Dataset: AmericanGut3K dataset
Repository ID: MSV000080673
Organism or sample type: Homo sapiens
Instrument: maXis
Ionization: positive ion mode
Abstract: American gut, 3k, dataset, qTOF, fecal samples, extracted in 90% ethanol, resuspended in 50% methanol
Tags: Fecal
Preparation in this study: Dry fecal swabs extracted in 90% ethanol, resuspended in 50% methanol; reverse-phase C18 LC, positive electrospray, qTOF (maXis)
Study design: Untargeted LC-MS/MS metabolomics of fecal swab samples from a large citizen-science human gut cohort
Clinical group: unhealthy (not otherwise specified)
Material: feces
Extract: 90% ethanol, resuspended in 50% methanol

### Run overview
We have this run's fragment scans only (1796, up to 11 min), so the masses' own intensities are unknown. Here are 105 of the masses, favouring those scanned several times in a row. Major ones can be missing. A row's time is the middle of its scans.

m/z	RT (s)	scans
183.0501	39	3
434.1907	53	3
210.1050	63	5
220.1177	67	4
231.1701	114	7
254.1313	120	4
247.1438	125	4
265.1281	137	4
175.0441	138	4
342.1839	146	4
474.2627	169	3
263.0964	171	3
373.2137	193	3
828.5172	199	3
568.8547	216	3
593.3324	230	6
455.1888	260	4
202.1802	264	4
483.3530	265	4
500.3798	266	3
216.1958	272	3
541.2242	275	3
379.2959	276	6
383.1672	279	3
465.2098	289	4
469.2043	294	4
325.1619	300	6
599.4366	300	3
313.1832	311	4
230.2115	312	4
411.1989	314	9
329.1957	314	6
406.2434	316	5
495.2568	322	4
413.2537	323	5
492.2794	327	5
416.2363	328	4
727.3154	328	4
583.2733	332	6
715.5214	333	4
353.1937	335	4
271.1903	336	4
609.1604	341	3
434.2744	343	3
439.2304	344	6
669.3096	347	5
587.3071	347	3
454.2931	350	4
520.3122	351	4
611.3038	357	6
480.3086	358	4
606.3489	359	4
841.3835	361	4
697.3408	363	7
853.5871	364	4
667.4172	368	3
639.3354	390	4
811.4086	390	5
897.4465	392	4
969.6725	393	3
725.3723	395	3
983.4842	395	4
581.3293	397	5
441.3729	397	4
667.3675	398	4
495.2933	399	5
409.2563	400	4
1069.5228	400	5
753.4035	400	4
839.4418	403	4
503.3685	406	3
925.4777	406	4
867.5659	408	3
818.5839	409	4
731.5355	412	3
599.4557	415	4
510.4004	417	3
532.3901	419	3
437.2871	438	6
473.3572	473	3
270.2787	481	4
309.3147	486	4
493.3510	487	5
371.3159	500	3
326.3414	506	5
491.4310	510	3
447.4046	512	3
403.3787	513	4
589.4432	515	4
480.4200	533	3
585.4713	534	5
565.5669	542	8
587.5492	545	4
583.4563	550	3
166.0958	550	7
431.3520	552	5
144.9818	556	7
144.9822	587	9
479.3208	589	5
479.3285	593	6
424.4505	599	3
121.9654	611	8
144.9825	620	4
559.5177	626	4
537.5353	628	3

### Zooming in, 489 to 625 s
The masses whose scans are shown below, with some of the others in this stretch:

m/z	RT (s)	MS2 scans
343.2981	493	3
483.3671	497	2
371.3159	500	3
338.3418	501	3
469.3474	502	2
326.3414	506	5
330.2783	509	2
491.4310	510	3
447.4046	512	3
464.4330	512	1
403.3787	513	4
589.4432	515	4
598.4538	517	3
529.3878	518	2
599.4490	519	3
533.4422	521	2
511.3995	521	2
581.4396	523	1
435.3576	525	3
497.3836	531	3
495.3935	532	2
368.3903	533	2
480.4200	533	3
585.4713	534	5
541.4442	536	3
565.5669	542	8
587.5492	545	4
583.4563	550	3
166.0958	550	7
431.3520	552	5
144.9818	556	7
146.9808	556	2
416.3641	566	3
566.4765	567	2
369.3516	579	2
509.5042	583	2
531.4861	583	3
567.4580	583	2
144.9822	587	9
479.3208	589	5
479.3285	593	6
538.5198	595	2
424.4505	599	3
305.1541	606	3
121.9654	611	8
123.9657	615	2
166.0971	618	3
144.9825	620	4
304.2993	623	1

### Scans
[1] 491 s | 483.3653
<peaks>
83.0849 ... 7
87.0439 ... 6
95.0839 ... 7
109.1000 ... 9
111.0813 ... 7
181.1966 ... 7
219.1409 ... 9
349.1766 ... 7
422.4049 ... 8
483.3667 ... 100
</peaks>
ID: Best ion formula, uncertain: C26H52NaO6+. A better scan would help confirm this.

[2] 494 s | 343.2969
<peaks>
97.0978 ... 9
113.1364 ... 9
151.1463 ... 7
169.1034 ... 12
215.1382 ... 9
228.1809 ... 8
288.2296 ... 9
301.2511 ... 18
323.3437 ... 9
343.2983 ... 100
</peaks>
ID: Best ion formula, uncertain: C22H40NaO+. Another ion of the same compound would help confirm this.

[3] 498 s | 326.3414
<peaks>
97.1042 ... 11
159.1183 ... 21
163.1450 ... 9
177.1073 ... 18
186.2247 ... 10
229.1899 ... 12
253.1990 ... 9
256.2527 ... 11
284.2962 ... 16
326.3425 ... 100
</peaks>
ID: Best ion formula, uncertain: C21H44NO+. A better scan would help confirm this.

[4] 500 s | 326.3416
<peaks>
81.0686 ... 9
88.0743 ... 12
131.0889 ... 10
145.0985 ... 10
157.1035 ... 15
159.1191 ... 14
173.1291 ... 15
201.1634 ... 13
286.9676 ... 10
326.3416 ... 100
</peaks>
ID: Best ion formula, uncertain: C21H44NO+. A better scan would help confirm this.

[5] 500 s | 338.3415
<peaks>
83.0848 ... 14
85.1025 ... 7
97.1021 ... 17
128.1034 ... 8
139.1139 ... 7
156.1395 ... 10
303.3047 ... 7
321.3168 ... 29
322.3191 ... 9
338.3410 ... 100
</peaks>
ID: The ion is C22H44NO+. A better scan would help confirm this.

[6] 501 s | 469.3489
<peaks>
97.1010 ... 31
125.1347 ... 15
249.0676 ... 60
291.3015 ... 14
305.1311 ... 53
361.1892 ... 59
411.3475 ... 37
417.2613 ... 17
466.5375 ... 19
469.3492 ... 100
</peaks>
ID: Low-mass fragments fit 97.1010 C7H13+. No confident formula. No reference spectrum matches.

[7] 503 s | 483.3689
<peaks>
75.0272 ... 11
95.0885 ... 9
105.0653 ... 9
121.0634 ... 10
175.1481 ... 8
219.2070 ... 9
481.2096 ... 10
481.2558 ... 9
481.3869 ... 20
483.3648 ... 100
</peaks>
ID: Low-mass fragments fit 105.0653 C3H9N2O2+. No confident formula. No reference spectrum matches.

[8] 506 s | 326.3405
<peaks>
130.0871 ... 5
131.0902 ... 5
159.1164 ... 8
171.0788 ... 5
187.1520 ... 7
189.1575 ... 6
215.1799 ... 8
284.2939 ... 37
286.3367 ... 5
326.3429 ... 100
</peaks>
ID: Best ion formula, uncertain: C21H44NO+. A better scan would help confirm this.

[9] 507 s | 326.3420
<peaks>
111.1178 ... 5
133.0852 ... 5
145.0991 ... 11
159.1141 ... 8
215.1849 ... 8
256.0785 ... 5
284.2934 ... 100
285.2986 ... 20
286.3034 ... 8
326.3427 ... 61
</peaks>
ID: Best ion formula, uncertain: C21H44NO+.
Structure candidates for C21H43NO [M+H]+, most likely first:
0.11 N-propan-2-yloctadecanamide, CCCCCCCCCCCCCCCCCC(=O)NC(C)C
0.89 other
Peaks:
284.2934: C18H38NO+ (C3H6 lost)
326.3427: precursor

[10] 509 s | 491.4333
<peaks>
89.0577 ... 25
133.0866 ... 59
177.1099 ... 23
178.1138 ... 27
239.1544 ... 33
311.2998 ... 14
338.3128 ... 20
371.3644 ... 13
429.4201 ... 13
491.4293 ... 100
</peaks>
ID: The ion is C28H59O6+. A better scan would help confirm this.

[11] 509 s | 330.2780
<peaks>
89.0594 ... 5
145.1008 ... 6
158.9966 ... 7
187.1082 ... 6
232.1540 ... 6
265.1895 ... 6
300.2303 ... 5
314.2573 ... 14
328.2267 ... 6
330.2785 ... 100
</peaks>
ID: Best ion formula, uncertain: C20H37NNaO+. Another ion of the same compound would help confirm this.

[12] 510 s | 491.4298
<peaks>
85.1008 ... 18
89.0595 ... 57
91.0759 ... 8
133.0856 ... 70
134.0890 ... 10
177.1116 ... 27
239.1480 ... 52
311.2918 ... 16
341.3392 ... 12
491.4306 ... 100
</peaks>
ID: Level 3: related to the [M+H]+ ion of Laureth-5, CCCCCCCCCCCCOCCOCCOCCOCCOCCO, with +C6H12 (+84.0939 Da). (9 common, 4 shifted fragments) Ion C28H59O6+, neutral C28H58O6. The scaffold is a hypothesis.
Peaks:
85.1008: C6H13+
239.1480: C10H23O6+
491.4306: precursor

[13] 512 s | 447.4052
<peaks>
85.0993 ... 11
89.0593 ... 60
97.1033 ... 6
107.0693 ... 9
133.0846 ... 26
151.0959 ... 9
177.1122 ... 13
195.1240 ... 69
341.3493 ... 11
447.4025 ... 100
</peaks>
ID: Likely formula C26H54O5 ([M+H]+, ion C26H55O5+).

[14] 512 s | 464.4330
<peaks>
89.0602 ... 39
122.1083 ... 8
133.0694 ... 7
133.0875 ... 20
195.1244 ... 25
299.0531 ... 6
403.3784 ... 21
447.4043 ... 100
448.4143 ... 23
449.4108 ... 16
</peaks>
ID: Comes out with scan 13, and together they fit one molecule, C26H54O5, as [M+H]+ there and [M+NH4]+ here. Tentatively 2-[2-[2-(2-octadecoxyethoxy)ethoxy]ethoxy]ethanol, CCCCCCCCCCCCCCCCCCOCCOCCOCCOCCO or a related isomer (C26H54O5, [M+NH4]+).
Peaks:
403.3784: C24H51O4+ (C2H7NO lost)
447.4043: C26H55O5+ (NH3 lost)

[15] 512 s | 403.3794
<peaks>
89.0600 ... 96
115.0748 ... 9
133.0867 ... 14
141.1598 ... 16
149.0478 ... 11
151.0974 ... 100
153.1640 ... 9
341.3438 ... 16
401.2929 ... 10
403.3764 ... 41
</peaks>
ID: The ion is C24H51O4+. A better scan would help confirm this.

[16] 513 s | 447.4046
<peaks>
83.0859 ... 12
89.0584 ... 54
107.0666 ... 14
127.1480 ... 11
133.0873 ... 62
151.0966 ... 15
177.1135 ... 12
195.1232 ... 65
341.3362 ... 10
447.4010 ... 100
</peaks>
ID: Comes out with scan 14, and the two masses fit one molecule, C26H54O5, as [M+NH4]+ there and [M+H]+ here. That would make the ion C26H55O5+.

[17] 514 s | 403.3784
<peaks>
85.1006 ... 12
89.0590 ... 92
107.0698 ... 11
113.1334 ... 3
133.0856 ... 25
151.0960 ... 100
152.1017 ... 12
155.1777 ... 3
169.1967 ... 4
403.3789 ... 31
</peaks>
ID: Tentatively 2-[2-(2-octadecoxyethoxy)ethoxy]ethanol, CCCCCCCCCCCCCCCCCCOCCOCCOCCO or a related isomer (C24H50O4, [M+H]+). Class: Organooxygen compounds.
Peaks:
85.1006: C6H13+
107.0698: C4H11O3+
151.0960: C6H15O4+
403.3789: precursor

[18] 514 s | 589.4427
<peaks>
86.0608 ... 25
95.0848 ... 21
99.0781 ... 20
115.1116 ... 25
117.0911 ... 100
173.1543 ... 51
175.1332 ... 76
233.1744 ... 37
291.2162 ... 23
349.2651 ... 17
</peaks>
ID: Best ion formula, uncertain: C36H61O6+. A better scan would help confirm this.
Peaks:
95.0848: C7H11+
115.1116: C7H15O+
117.0911: C6H13O2+
173.1543: C10H21O2+
175.1332: C9H19O3+
233.1744: C12H25O4+
291.2162: C15H31O5+

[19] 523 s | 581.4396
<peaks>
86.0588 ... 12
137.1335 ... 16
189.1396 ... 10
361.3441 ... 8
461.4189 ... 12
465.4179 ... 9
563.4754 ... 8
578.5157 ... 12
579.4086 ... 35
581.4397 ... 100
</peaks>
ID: No confident formula. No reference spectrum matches.

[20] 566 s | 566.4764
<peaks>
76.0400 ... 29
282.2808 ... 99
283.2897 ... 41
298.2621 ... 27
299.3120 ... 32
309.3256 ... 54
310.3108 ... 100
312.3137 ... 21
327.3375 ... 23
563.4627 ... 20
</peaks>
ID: Best ion formula, uncertain: C34H64NO5+.

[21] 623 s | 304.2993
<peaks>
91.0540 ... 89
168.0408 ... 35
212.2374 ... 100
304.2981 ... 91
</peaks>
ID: The ion is C21H38N+. Class: Benzene and substituted derivatives.
Peaks:
91.0540: C7H7+
212.2374: C14H30N+ (C7H8 lost)
304.2981: precursor

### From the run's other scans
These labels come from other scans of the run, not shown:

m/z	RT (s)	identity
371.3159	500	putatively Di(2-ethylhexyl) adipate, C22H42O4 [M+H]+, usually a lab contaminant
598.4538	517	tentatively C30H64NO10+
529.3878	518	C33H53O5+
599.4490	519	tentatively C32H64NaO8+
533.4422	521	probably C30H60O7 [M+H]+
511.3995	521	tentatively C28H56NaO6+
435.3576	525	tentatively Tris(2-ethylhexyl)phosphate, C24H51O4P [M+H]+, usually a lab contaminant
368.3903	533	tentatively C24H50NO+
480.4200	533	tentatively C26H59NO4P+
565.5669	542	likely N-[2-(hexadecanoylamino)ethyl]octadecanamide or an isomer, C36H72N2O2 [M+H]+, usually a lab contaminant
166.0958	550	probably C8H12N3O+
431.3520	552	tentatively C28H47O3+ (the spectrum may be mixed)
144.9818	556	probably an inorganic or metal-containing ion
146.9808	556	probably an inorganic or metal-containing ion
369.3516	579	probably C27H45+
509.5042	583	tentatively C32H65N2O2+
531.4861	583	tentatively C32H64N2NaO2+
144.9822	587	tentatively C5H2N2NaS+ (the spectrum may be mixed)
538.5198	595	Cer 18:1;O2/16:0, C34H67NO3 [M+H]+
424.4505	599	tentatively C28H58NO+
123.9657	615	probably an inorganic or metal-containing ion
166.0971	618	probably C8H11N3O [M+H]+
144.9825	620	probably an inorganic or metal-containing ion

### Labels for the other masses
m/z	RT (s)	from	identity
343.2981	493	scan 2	tentatively C22H40NaO+
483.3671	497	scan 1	tentatively C26H52NaO6+
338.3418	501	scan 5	probably C22H44NO+
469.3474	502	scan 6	no label
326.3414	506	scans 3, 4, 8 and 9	tentatively C21H44NO+
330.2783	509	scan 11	tentatively C20H37NNaO+
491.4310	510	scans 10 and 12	probably C28H58O6 [M+H]+
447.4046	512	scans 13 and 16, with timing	probably [M+H]+ of the molecule that gives 464.4330 (C26H54O5), usually a lab contaminant
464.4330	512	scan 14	tentatively 2-[2-[2-(2-octadecoxyethoxy)ethoxy]ethoxy]ethanol or an isomer, C26H54O5 [M+NH4]+, usually a lab contaminant
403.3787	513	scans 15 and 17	tentatively 2-[2-(2-octadecoxyethoxy)ethoxy]ethanol or an isomer, C24H50O4 [M+H]+, usually a lab contaminant
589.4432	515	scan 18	tentatively C36H61O6+
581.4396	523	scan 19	no label
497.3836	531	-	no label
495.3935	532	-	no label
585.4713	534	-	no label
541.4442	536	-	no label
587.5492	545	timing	probably [M+Na]+ of the molecule that gives 565.5669 (likely N-[2-(hexadecanoylamino)ethyl]octadecanamide or an isomer), usually a lab contaminant
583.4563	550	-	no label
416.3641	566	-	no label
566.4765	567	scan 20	tentatively C34H64NO5+
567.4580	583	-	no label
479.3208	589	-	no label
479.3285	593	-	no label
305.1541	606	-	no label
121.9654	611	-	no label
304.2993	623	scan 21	C21H38N+

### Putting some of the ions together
- At 512 s, 2 masses probably come from one molecule, tentatively 2-[2-[2-(2-octadecoxyethoxy)ethoxy]ethoxy]ethanol or an isomer (C26H54O5), usually a lab contaminant: 464.4330 [M+NH4]+ and 447.4046 [M+H]+.
- At 542 s, 2 masses probably come from one molecule, likely N-[2-(hexadecanoylamino)ethyl]octadecanamide or an isomer (C36H72N2O2), usually a lab contaminant: 565.5669 [M+H]+ and 587.5492 [M+Na]+.